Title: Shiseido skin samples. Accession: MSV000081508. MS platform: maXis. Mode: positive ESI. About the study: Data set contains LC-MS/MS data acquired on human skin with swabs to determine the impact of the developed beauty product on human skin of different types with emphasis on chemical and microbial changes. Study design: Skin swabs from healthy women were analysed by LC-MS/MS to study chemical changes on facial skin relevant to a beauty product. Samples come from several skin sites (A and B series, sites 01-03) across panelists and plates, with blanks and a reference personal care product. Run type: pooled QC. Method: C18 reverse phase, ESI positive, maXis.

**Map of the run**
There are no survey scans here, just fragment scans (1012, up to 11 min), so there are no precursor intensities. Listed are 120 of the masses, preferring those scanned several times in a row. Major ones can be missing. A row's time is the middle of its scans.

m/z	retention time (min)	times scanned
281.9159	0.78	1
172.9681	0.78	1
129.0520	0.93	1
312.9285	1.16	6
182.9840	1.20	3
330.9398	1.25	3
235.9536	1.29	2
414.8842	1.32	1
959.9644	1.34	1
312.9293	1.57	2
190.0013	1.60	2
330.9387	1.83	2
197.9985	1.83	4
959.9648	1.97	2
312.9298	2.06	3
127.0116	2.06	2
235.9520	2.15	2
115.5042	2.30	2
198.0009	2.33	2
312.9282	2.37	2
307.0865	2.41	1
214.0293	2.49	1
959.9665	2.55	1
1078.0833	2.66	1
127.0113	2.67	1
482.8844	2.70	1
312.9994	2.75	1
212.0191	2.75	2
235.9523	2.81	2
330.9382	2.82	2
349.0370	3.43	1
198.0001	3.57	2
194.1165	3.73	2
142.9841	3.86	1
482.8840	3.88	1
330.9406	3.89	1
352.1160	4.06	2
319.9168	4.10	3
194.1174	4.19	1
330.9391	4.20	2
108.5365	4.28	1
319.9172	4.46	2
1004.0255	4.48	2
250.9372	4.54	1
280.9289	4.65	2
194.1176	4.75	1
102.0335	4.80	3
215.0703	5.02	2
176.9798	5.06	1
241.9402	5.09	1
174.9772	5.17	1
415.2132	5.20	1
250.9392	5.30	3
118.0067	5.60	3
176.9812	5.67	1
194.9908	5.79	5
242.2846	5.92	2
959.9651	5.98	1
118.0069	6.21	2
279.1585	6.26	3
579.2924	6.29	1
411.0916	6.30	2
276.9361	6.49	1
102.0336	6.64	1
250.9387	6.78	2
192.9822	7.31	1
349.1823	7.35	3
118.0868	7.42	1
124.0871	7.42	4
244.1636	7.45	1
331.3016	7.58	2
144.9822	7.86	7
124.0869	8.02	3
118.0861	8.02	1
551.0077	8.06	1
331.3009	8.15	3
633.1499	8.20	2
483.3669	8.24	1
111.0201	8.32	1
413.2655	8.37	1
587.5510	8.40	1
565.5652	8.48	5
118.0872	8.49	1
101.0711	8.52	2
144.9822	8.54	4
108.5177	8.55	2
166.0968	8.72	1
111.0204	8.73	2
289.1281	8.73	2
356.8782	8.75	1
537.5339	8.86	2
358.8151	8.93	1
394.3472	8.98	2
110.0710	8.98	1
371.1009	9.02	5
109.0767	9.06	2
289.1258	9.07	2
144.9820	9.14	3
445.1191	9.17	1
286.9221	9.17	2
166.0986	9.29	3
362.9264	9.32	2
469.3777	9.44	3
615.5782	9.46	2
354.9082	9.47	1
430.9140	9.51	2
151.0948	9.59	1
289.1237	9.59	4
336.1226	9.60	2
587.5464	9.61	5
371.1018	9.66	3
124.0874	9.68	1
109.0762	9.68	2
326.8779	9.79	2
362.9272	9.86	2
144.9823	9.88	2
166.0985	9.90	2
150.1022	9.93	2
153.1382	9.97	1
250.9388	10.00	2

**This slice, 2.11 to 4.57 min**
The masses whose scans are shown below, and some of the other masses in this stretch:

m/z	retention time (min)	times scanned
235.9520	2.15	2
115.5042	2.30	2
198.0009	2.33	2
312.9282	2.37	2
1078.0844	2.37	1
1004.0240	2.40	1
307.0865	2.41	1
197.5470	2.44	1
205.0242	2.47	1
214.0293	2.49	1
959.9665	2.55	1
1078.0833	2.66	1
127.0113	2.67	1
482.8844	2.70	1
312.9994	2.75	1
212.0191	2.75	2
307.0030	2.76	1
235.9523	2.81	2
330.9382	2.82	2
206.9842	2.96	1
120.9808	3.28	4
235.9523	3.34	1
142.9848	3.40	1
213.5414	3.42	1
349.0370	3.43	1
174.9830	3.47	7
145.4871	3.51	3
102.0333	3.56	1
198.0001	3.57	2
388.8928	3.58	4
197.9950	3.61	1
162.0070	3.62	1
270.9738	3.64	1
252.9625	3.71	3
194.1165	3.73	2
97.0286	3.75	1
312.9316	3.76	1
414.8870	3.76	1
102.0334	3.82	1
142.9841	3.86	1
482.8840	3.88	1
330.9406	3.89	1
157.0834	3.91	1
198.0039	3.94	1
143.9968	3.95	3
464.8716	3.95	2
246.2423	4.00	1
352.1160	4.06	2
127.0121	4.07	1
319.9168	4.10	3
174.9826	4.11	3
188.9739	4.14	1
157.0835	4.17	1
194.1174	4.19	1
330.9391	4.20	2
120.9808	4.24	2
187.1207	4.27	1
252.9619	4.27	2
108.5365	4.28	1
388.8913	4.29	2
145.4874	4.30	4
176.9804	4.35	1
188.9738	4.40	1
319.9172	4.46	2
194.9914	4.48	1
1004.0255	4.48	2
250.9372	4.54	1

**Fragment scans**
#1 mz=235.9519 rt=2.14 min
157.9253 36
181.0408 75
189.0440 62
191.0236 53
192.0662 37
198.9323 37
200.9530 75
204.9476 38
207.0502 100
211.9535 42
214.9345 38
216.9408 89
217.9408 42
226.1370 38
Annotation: Losses from the precursor: H2O to 217.9408.

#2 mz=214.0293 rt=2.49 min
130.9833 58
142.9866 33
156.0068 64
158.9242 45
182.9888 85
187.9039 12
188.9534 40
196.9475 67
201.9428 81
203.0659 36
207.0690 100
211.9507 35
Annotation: Ion formula probably C5H13NO4PS+.

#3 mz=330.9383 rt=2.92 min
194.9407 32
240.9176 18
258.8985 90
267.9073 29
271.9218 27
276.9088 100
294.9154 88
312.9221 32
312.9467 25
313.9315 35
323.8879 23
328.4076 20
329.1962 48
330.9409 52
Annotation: Losses from the precursor: 2 H2O to 294.9154, 3 H2O to 276.9088.

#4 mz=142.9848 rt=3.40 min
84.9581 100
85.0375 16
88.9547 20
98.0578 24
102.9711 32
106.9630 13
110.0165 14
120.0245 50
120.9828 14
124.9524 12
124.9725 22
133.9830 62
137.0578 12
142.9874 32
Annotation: Likely inorganic or metal-containing ion. Confidence 0.80.

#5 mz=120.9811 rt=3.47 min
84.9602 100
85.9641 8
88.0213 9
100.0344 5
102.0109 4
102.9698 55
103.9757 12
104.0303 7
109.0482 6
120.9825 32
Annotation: Likely inorganic or metal-containing ion. A better scan would help confirm this. Confidence 0.65.

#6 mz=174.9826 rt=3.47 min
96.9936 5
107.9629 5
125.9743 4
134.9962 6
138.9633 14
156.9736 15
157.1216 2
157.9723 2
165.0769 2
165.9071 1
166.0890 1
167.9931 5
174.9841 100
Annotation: Likely inorganic or metal-containing ion. A better scan would help confirm this. Confidence 0.74.

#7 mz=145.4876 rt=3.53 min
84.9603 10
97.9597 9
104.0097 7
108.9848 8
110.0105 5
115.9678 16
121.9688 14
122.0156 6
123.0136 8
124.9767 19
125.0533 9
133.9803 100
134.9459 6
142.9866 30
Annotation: Likely inorganic or metal-containing ion. Confidence 0.80.

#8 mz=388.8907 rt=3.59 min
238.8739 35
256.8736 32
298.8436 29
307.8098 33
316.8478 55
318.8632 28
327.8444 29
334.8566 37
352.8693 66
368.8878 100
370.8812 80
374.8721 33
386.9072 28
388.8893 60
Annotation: Losses from the precursor: H2O to 370.8812, 2 H2O to 352.8693, 3 H2O to 334.8566.

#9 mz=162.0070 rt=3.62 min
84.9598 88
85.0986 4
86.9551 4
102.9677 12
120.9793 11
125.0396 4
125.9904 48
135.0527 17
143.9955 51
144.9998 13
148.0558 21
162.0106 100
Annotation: Likely inorganic or metal-containing ion. Confidence 0.80.

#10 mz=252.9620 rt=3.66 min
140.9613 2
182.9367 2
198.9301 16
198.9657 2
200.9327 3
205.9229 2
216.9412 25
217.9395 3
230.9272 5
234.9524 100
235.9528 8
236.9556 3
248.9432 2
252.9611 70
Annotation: Likely inorganic or metal-containing ion. Confidence 0.80.

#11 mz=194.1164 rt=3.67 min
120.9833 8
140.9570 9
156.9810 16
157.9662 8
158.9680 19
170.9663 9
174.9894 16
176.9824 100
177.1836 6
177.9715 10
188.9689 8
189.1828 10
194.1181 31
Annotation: Ion formula probably C11H16NO2+. A better scan would help confirm this. Some main peaks are unassigned, so the spectrum may be mixed.

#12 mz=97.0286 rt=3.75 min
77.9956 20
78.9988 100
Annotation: Ion formula probably C5H5O2+. A better scan would help confirm this.

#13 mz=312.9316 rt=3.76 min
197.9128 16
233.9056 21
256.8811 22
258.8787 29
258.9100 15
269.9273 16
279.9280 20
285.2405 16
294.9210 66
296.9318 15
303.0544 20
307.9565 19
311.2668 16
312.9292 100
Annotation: Losses from the precursor: H2O to 294.9210, HNCO to 269.9273.

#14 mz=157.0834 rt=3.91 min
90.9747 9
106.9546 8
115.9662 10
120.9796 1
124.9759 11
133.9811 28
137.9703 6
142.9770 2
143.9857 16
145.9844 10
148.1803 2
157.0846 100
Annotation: Ion formula probably C6H14NaO3+. A better scan would help confirm this.

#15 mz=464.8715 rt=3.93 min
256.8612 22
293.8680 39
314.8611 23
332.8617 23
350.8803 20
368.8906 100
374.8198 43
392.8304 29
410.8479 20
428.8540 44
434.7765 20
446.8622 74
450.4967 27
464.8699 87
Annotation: Losses from the precursor: H2O to 446.8622, 2 H2O to 428.8540.

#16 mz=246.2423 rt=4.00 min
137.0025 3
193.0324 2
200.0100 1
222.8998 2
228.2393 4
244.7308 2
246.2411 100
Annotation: Ion formula probably C14H32NO2+. A better scan would help confirm this.

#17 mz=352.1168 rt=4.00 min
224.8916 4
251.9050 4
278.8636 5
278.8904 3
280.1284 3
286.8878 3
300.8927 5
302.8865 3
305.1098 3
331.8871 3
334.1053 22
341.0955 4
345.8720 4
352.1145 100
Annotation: The ion is C18H19NNaO5+. This ion alone may not settle the call.

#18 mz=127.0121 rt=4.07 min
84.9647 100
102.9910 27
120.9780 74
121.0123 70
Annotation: Likely inorganic or metal-containing ion. A better scan would help confirm this. Confidence 0.63.

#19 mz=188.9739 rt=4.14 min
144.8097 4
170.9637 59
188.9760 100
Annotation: Likely inorganic or metal-containing ion. A better scan would help confirm this. Confidence 0.78.

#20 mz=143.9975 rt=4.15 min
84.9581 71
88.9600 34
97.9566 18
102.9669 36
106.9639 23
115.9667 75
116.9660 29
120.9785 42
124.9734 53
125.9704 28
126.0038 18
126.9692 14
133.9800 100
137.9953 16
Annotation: Likely inorganic or metal-containing ion. Confidence 0.80.

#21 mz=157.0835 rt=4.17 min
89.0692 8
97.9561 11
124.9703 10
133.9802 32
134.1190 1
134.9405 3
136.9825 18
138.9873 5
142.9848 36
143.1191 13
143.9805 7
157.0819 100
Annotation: Ion formula probably C6H14NaO3+. A better scan would help confirm this.

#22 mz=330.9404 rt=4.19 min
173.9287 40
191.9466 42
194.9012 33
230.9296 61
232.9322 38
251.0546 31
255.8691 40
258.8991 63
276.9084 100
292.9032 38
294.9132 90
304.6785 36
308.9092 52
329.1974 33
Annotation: Losses from the precursor: 3 H2O to 276.9084.

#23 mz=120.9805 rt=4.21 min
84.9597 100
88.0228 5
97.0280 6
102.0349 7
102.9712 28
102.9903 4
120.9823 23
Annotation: Probably not a sample metabolite as such: calcium adduct ion, CaCH5O4+. A better scan would help confirm this. Confidence 0.78.

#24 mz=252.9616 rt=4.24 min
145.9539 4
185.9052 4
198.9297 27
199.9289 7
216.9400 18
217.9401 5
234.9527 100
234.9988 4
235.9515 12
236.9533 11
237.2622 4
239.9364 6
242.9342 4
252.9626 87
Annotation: Likely inorganic or metal-containing ion. Confidence 0.80.

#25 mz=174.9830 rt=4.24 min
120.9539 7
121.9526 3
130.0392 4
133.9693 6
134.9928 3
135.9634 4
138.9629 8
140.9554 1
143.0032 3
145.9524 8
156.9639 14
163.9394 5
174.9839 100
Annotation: Likely inorganic or metal-containing ion. A better scan would help confirm this. Confidence 0.78.

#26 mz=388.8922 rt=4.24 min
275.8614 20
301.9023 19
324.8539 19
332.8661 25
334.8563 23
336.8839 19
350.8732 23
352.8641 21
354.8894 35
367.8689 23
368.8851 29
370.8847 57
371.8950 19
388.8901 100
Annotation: Losses from the precursor: H2O to 370.8847, HF to 368.8851.

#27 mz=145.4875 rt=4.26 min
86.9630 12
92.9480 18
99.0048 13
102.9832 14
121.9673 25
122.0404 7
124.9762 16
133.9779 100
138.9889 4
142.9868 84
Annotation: Likely inorganic or metal-containing ion. Confidence 0.80.

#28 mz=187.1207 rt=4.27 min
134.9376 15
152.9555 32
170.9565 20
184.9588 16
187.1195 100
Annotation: The ion is C10H16N2Na+. This ion alone may not settle the call.

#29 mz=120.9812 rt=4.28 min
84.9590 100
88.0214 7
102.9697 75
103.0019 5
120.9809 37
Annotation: Probably not a sample metabolite as such: calcium adduct ion, CaCH5O4+. A better scan would help confirm this. Confidence 0.80.

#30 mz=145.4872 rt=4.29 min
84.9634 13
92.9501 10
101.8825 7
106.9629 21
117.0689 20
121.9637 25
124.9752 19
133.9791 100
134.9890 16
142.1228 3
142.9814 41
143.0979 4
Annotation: Likely inorganic or metal-containing ion. Confidence 0.80.

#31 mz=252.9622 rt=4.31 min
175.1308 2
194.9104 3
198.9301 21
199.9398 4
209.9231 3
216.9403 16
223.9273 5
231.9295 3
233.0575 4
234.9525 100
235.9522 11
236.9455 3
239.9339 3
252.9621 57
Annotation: Likely inorganic or metal-containing ion. Confidence 0.80.

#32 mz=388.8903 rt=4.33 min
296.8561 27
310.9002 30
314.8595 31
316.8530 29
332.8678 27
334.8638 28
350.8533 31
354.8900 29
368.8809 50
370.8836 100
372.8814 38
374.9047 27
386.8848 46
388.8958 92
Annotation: Losses from the precursor: HF to 368.8809.

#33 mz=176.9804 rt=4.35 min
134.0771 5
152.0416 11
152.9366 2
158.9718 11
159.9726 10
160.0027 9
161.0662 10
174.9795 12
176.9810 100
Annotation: Ion formula probably C6H2NaO5+. This ion alone may not settle the call.

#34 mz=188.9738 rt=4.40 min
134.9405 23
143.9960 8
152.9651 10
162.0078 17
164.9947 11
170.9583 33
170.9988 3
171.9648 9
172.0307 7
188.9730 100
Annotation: Likely inorganic or metal-containing ion. A better scan would help confirm this. Confidence 0.74.

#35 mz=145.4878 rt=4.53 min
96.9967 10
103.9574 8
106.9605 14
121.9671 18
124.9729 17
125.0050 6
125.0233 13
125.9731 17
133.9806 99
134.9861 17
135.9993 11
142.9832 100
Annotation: Likely inorganic or metal-containing ion. Confidence 0.80.

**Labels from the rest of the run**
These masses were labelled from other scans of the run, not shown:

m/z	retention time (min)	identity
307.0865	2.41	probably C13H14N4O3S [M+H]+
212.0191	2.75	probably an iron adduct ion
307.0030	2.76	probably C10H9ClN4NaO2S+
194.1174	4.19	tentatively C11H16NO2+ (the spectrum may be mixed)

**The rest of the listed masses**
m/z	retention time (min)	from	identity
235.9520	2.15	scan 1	unlabelled
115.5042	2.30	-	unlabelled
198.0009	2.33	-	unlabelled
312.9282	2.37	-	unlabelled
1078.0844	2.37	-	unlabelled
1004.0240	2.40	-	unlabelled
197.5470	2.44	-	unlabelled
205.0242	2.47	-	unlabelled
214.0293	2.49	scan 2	tentatively C5H13NO4PS+
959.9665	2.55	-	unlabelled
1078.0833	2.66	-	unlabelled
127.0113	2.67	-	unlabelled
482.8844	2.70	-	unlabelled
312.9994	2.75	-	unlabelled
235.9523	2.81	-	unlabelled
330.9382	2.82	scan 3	unlabelled
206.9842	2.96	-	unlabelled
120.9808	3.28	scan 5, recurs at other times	probably an inorganic or metal-containing ion (perhaps background, or a peak's tail)
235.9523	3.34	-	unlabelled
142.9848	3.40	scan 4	probably an inorganic or metal-containing ion
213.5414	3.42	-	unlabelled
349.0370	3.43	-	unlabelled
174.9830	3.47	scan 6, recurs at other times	probably an inorganic or metal-containing ion (perhaps background, or a peak's tail)
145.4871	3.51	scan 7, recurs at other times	probably an inorganic or metal-containing ion (perhaps background, or a peak's tail)
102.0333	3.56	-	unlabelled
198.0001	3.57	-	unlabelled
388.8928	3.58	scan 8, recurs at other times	unlabelled (perhaps background, or a peak's tail)
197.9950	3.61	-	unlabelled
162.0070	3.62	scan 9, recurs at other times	probably an inorganic or metal-containing ion (perhaps background, or a peak's tail)
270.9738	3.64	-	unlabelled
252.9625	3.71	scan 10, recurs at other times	probably an inorganic or metal-containing ion (perhaps background, or a peak's tail)
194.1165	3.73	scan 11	tentatively C11H16NO2+ (the spectrum may be mixed)
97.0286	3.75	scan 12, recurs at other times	tentatively C5H5O2+ (perhaps background, or a peak's tail)
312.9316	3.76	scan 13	unlabelled
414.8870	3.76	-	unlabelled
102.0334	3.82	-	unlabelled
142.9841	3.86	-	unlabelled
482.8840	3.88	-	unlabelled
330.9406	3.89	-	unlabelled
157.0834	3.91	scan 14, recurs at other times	tentatively C6H14NaO3+ (perhaps background, or a peak's tail)
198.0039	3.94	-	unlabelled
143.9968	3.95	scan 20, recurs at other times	probably an inorganic or metal-containing ion (perhaps background, or a peak's tail)
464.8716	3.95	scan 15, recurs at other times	unlabelled (perhaps background, or a peak's tail)
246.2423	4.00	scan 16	tentatively C14H32NO2+
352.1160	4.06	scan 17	probably C18H19NNaO5+
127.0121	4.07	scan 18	probably an inorganic or metal-containing ion
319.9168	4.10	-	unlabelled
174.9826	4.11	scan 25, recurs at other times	probably an inorganic or metal-containing ion (perhaps background, or a peak's tail)
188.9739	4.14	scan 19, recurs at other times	probably an inorganic or metal-containing ion (perhaps background, or a peak's tail)
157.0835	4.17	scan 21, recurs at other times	tentatively C6H14NaO3+ (perhaps background, or a peak's tail)
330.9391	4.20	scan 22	unlabelled
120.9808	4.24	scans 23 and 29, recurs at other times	probably a calcium adduct ion (perhaps background, or a peak's tail)
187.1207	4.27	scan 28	probably C10H16N2Na+
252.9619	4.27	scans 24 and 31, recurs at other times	probably an inorganic or metal-containing ion (perhaps background, or a peak's tail)
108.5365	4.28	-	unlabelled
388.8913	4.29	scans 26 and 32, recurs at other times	unlabelled (perhaps background, or a peak's tail)
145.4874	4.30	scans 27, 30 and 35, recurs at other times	probably an inorganic or metal-containing ion (perhaps background, or a peak's tail)
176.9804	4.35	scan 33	tentatively C6H2NaO5+
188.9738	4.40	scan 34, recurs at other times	probably an inorganic or metal-containing ion (perhaps background, or a peak's tail)
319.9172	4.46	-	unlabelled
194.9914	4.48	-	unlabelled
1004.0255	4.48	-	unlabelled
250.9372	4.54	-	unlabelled